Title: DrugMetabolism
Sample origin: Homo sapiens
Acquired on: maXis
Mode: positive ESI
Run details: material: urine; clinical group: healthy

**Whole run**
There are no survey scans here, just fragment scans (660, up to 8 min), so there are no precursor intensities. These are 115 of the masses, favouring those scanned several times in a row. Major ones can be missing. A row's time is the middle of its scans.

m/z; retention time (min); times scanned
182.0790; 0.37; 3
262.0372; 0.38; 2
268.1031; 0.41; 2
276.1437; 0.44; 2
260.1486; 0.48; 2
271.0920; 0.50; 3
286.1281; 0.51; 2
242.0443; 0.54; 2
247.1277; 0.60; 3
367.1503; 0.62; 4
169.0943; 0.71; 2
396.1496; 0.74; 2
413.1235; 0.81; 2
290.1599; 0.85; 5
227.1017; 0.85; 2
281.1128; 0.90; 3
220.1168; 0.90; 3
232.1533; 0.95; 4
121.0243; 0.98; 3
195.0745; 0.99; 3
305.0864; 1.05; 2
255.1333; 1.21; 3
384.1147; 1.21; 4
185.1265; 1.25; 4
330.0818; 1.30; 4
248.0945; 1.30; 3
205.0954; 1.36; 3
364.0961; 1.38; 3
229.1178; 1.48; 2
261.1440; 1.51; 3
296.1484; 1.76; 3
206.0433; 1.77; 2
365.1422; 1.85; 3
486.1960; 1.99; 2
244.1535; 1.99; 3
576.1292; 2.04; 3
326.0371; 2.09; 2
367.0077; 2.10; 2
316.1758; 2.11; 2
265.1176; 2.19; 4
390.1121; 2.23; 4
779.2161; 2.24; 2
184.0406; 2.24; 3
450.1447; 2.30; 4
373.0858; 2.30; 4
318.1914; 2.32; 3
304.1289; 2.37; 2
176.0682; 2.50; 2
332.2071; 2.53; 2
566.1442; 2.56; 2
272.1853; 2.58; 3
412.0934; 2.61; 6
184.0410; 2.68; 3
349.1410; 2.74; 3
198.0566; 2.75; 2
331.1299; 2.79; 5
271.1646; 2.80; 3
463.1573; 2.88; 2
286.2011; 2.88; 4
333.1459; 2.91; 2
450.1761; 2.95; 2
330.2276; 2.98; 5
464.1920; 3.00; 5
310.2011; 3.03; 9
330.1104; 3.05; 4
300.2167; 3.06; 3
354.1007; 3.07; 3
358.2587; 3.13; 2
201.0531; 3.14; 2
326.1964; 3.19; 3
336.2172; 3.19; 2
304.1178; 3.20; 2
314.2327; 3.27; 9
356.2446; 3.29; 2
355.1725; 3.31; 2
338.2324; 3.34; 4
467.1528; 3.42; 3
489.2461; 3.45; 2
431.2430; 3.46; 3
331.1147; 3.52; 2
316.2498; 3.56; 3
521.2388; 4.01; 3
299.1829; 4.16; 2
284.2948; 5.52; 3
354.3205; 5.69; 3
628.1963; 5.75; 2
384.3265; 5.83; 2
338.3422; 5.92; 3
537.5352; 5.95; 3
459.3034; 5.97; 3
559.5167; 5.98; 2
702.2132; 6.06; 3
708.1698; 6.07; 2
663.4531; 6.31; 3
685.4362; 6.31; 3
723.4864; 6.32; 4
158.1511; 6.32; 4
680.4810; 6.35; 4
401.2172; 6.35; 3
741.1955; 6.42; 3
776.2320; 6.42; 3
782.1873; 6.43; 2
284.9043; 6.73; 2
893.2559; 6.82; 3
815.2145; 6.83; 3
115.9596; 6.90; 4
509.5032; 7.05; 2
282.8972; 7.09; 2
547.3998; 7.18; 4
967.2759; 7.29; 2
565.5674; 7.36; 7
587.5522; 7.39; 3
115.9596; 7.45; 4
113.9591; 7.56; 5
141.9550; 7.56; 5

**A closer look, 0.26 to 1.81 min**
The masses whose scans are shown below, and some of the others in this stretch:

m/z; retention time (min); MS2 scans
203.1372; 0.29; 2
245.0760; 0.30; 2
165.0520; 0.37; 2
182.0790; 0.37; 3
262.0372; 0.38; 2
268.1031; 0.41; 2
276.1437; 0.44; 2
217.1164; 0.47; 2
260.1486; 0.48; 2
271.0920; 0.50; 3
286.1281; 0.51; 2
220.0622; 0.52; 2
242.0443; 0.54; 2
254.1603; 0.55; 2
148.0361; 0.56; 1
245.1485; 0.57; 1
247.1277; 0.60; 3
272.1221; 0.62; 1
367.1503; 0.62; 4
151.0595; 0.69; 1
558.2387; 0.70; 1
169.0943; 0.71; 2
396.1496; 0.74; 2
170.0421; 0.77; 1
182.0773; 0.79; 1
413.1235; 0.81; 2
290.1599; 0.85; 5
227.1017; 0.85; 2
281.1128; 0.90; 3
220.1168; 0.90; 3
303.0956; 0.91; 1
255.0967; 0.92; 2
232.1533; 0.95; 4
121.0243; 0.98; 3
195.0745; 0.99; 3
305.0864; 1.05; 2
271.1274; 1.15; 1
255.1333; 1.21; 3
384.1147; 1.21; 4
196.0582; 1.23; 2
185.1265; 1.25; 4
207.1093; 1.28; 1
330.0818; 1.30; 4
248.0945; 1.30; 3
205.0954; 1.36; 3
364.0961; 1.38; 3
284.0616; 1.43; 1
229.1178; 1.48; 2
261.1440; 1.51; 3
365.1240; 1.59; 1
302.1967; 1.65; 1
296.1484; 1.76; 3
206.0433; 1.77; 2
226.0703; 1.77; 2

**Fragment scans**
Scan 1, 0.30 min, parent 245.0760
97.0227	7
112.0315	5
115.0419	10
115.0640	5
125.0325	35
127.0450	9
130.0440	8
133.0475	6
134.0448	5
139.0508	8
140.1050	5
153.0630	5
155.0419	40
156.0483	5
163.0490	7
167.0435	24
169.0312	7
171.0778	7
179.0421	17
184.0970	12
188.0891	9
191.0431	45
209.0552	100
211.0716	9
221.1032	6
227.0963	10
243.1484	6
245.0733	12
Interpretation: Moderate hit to Pseudouridine, OCC1OC(c2cnc(O)nc2O)C(O)C1O; C9H12N2O6 as [M+H]+. The formula is firmer than the structure.
Peaks:
  245.0733: precursor
  209.0552: C9H9N2O4+
  191.0431: C9H7N2O3+
  167.0435: C7H7N2O3+
  163.0490: C8H7N2O2+
  156.0483: C3H10NO6+
  139.0508: C6H7N2O2+
  125.0325: C5H5N2O2+

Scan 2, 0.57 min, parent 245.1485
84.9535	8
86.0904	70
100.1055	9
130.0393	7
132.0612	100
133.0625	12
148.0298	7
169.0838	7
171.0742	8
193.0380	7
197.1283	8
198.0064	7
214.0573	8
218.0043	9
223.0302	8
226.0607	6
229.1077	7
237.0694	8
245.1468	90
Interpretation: Ion formula C11H21N2O4+; adduct and structure open. A better scan would help confirm this. Much of the strong signal is not assigned to this ion.

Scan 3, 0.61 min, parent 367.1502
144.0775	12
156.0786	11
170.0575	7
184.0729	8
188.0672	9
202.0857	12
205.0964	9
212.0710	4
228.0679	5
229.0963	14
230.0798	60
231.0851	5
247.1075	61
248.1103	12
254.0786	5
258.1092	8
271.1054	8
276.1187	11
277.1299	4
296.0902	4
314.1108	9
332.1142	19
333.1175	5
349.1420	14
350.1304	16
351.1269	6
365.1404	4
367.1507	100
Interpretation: Tentative: Tryptophan 2-C-mannoside (C17H22N2O7, [M+H]+), NC(Cc1c(C2OC(CO)C(O)C(O)C2O)[nH]c2ccccc12)C(=O)O, or a close isomer.
Peaks:
  367.1507: precursor
  332.1142: C17H18NO6+
  247.1075: C13H15N2O3+
  230.0798: C13H12NO3+
  229.0963: C13H13N2O2+
  205.0964: C11H13N2O2+

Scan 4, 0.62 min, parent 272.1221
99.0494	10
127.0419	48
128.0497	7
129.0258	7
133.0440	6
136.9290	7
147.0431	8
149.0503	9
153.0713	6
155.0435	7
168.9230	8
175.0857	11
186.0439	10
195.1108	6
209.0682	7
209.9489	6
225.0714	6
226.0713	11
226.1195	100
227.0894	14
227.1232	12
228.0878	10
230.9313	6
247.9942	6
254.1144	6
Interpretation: Formula candidates: C11H18N3O5+, score 0.72. The first would be C11H17N3O5 as [M+H]+. Assuming C11H18N3O5+: fragment formulas: 254.1144 C11H16N3O4+, 228.0878 C10H14NO5+, 226.1195 C10H16N3O3+, 226.0713 C10H12NO5+, 195.1108 C10H15N2O2+, 175.0857 C10H11N2O+, 155.0435 C6H7N2O3+, 147.0431 C9H7O2+, 128.0497 C9H6N+.

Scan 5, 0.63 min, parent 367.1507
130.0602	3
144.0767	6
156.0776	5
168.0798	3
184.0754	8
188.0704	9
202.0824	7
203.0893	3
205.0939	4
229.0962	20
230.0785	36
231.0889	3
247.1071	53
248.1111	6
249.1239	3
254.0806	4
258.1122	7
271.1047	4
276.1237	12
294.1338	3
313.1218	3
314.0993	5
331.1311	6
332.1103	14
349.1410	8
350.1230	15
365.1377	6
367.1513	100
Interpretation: C17H22N2O7, [M+H]+: Tryptophan 2-C-mannoside or an isomer (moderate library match). NC(Cc1c(C2OC(CO)C(O)C(O)C2O)[nH]c2ccccc12)C(=O)O.
Peaks:
  367.1513: precursor
  350.1230: C17H20NO7+
  349.1410: C17H21N2O6+
  332.1103: C17H18NO6+
  247.1071: C13H15N2O3+
  230.0785: C13H12NO3+
  229.0962: C13H13N2O2+

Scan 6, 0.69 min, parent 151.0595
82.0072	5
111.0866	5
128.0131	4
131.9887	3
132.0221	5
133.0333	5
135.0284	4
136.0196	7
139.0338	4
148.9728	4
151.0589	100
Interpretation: Best ion formula, uncertain: C5H11O5+. Possibly formed in the source.

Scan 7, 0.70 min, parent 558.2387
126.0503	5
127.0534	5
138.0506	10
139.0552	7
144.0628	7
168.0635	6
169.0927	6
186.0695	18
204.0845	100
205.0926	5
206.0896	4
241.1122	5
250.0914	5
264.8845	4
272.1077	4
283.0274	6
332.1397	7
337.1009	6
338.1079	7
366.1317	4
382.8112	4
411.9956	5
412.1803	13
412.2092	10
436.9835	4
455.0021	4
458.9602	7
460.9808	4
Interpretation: Likely formula C22H39NO15 ([M+H]+, ion C22H40NO15+). Estimated probability 0.78.
Chance of each structure for C22H39NO15 [M+H]+:
  COC1C(CO)OC(OC2C(O)C(CO)OC(O)C2NC(C)=O)C(OC2OC(C)C(O)C(O)C2OC)C1O 0.15
  COCC1OC(OC2C(NC(C)=O)C(O)OC(CO)C2OC2OC(C)C(O)C(O)C2O)C(O)C(O)C1OC 0.04
  other 0.81
Peaks:
  412.1803: C16H30NO11+
  338.1079: C12H20NO10+
  283.0274: C8H11O11+
  272.1077: C19H14NO+
  250.0914: C9H16NO7+
  204.0845: C8H14NO5+
  168.0635: C8H10NO3+
  139.0552: C11H7+
  127.0534: C10H7+

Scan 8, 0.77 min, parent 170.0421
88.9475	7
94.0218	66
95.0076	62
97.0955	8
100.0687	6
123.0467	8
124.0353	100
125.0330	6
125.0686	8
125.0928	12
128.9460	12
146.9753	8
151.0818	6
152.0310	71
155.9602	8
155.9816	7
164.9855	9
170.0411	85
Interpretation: Best ion formula, uncertain: C5H9NNaO4+. The call may need more than this one scan. Estimated probability 0.50.
Chance of each structure for C5H9NO4 [M+Na]+:
  glutamic acid, NC(CCC(=O)O)C(=O)O 0.30
  other 0.70
Peaks:
  170.0411: precursor
  152.0310: C5H7NNaO3+
  124.0353: C4H7NNaO2+

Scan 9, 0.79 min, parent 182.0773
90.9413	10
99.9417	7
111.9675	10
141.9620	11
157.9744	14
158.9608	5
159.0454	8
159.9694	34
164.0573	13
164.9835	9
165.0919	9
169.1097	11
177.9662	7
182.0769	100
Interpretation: Best ion formula, uncertain: C7H13NNaO3+. This ion alone may not settle the call.

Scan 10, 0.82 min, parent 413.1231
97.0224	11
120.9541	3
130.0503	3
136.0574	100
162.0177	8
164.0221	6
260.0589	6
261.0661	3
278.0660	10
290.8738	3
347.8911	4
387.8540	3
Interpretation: Likely formula C15H20N6O6S ([M+H]+, ion C15H21N6O6S+). Estimated probability 0.93.
Chance of each structure for C15H20N6O6S [M+H]+:
  CC(=O)NC(CSCC1OC(n2cnc3c(N)ncnc32)C(O)C1O)C(=O)O (in silico) 0.21
  other 0.79

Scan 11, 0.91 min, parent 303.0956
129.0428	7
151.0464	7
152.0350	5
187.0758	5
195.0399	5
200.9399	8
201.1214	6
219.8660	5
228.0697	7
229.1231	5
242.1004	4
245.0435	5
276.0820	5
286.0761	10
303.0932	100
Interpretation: Likely formula C13H16N2O5 ([M+Na]+, ion C13H16N2NaO5+). This ion alone may not settle the call. Estimated probability 0.89.
Peaks:
  303.0932: precursor
  276.0820: C12H15NNaO5+
  245.0435: C11H10NaO5+
  187.0758: C12H11O2+
  152.0350: C7H6NO3+
  151.0464: C5H8N2NaO2+

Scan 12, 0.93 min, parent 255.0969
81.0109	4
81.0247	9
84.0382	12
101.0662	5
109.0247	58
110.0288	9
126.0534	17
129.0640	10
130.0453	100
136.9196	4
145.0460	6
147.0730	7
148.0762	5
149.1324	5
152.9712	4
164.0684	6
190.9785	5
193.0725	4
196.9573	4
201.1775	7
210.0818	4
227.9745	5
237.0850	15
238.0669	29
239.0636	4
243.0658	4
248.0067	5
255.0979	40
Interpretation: Ion formula C11H15N2O5+; adduct and structure open.

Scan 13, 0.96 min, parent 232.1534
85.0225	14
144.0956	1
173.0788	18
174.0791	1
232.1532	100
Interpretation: Ion formula C11H22NO4+; adduct and structure open. Estimated probability 1.00. Likely class: Fatty Acyls.
Peaks:
  232.1532: precursor
  173.0788: C8H13O4+

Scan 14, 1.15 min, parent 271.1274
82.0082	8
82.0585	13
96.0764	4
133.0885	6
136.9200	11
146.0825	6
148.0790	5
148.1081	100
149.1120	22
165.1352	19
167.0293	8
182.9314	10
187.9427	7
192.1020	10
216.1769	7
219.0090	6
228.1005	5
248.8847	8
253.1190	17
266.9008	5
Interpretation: Formula candidates: C12H19N2O5+, score 0.48.

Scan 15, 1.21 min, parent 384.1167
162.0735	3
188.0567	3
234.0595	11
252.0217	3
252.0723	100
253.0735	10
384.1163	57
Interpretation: Tentative: S-N6-succinyladenosine (C14H17N5O8, [M+H]+), O=C(O)CC(Nc1ncnc2c1ncn2C1OC(CO)C(O)C1O)C(=O)O, or a close isomer.
Peaks:
  384.1163: precursor
  252.0723: C9H10N5O4+
  188.0567: C8H6N5O+

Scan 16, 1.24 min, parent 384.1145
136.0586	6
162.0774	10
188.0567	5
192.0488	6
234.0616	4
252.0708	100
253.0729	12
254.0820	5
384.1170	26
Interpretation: C14H17N5O8, seen as [M+H]+. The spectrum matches S-N6-succinyladenosine, O=C(O)CC(Nc1ncnc2c1ncn2C1OC(CO)C(O)C1O)C(=O)O (MSI level 2).
Peaks:
  384.1170: precursor
  188.0567: C8H6N5O+
  162.0774: C7H8N5+

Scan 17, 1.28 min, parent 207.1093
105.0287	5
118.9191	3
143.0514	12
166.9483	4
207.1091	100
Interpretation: Ion formula C9H16N2NaO2+; adduct and structure open. This ion alone may not settle the call.

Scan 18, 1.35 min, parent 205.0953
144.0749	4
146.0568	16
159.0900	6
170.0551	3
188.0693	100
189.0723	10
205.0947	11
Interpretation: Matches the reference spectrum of Tryptophan. Formula C11H12N2O2, ion [M+H]+, structure c12ccccc1c(CC(N)C(=O)O)c[nH]2.
Peaks:
  205.0947: precursor
  188.0693: C11H10NO2+
  159.0900: C10H11N2+ tryptophan immonium

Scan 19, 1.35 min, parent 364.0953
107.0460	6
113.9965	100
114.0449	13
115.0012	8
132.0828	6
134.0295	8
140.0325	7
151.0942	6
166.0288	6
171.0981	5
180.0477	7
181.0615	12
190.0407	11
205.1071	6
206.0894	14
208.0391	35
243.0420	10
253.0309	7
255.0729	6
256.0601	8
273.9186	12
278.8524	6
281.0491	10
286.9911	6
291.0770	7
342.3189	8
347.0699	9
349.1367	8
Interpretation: Ion formula C16H18N3O5S+; adduct and structure open. Much of the strong signal is not assigned to this ion.

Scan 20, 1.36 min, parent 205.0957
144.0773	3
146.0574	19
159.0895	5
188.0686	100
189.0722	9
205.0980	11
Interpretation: Neutral formula C11H12N2O2 ([M+H]+); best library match Tryptophan, SMILES NC(Cc1c[nH]c2ccccc12)C(=O)O. Could also be O=C(O)CNCc1c[nH]c2ccccc12.
Peaks:
  205.0980: precursor
  188.0686: C11H10NO2+
  159.0895: C10H11N2+

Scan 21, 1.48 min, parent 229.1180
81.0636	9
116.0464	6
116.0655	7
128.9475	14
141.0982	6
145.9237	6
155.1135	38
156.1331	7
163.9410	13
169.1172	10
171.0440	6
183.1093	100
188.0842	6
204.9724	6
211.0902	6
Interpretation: Ion formula C10H17N2O4+; adduct and structure open. A better scan would help confirm this.

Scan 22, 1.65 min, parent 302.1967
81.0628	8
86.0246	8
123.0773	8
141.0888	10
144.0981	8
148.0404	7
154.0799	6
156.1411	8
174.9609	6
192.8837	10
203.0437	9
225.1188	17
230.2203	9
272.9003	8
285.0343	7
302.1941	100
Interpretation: Best ion formula, uncertain: C15H28NO5+. A better scan would help confirm this.

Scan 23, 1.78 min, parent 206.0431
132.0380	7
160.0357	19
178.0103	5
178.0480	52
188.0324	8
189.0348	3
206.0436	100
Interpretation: Ion formula C10H8NO4+; adduct and structure open. Estimated probability 0.92.
Chance of each structure for C10H7NO4 [M+H]+:
  xanthurenic acid, O=C(O)c1cc(O)c2cccc(O)c2n1 0.15
  6-hydroxykynurenic acid, O=C(O)c1cc(=O)c2cc(O)ccc2[nH]1 0.04
  8-hydroperoxyquinoline-2-carboxylic acid, O=C(O)c1ccc2cccc(OO)c2n1 0.04
  other 0.77
Peaks:
  206.0436: precursor
  188.0324: C10H6NO3+
  178.0480: C9H8NO3+

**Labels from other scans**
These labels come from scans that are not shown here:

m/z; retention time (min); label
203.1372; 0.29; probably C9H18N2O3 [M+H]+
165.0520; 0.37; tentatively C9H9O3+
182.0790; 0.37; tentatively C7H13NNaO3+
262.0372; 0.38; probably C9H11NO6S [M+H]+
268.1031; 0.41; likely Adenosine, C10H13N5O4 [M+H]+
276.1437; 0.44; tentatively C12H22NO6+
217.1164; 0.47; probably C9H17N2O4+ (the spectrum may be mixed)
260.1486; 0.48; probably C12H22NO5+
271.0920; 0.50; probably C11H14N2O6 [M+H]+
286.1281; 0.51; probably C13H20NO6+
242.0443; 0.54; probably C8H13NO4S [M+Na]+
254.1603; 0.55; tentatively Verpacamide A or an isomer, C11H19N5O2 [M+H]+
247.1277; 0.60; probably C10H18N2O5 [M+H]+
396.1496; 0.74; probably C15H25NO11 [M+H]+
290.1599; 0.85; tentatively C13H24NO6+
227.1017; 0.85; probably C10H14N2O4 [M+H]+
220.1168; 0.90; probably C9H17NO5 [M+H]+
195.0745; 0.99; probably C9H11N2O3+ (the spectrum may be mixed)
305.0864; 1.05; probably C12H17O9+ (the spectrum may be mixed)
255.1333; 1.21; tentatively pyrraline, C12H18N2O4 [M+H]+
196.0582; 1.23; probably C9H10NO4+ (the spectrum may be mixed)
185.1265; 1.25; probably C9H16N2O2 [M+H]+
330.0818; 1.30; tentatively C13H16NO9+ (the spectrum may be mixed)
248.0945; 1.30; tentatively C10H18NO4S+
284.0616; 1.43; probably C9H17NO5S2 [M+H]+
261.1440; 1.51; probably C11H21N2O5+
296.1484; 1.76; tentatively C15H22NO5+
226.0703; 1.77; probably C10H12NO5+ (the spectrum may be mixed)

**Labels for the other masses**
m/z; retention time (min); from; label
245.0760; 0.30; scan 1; tentatively Pseudouridine or an isomer, C9H12N2O6 [M+H]+
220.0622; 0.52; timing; probably [M+H]+ of the molecule that gives 242.0443 (C8H13NO4S)
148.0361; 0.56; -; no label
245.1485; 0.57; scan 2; probably C11H21N2O4+ (the spectrum may be mixed)
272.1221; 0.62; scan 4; no label
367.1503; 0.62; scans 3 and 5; tentatively Tryptophan 2-C-mannoside or an isomer, C17H22N2O7 [M+H]+
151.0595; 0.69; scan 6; tentatively C5H11O5+
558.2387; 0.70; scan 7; probably C22H39NO15 [M+H]+
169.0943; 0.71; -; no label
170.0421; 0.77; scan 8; tentatively C5H9NNaO4+
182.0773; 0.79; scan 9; tentatively C7H13NNaO3+
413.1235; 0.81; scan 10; probably C15H20N6O6S [M+H]+
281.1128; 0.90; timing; probably [M+H]+ of the molecule that gives 303.0956 (C13H16N2O5)
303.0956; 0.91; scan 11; probably C13H16N2O5 [M+Na]+
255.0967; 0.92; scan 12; probably C11H15N2O5+
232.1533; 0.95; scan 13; C11H22NO4+
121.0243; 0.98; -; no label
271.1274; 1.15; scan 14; no label
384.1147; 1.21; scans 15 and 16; putatively S-N6-succinyladenosine, C14H17N5O8 [M+H]+
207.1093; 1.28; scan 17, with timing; probably [M+Na]+ of the molecule that gives 185.1265 (C9H16N2O2)
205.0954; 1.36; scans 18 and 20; putatively Tryptophan, C11H12N2O2 [M+H]+
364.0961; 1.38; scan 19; probably C16H18N3O5S+ (the spectrum may be mixed)
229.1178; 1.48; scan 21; probably C10H17N2O4+
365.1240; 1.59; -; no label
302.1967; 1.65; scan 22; tentatively C15H28NO5+
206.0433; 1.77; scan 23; C10H8NO4+

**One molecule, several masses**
- At 0.54 min, 2 masses probably come from one molecule, C8H13NO4S: 242.0443 [M+Na]+ and 220.0622 [M+H]+.
- At 0.91 min, 2 masses probably come from one molecule, C13H16N2O5: 303.0956 [M+Na]+ and 281.1128 [M+H]+.
- At 1.25 min, 2 masses probably come from one molecule, C9H16N2O2: 185.1265 [M+H]+ and 207.1093 [M+Na]+.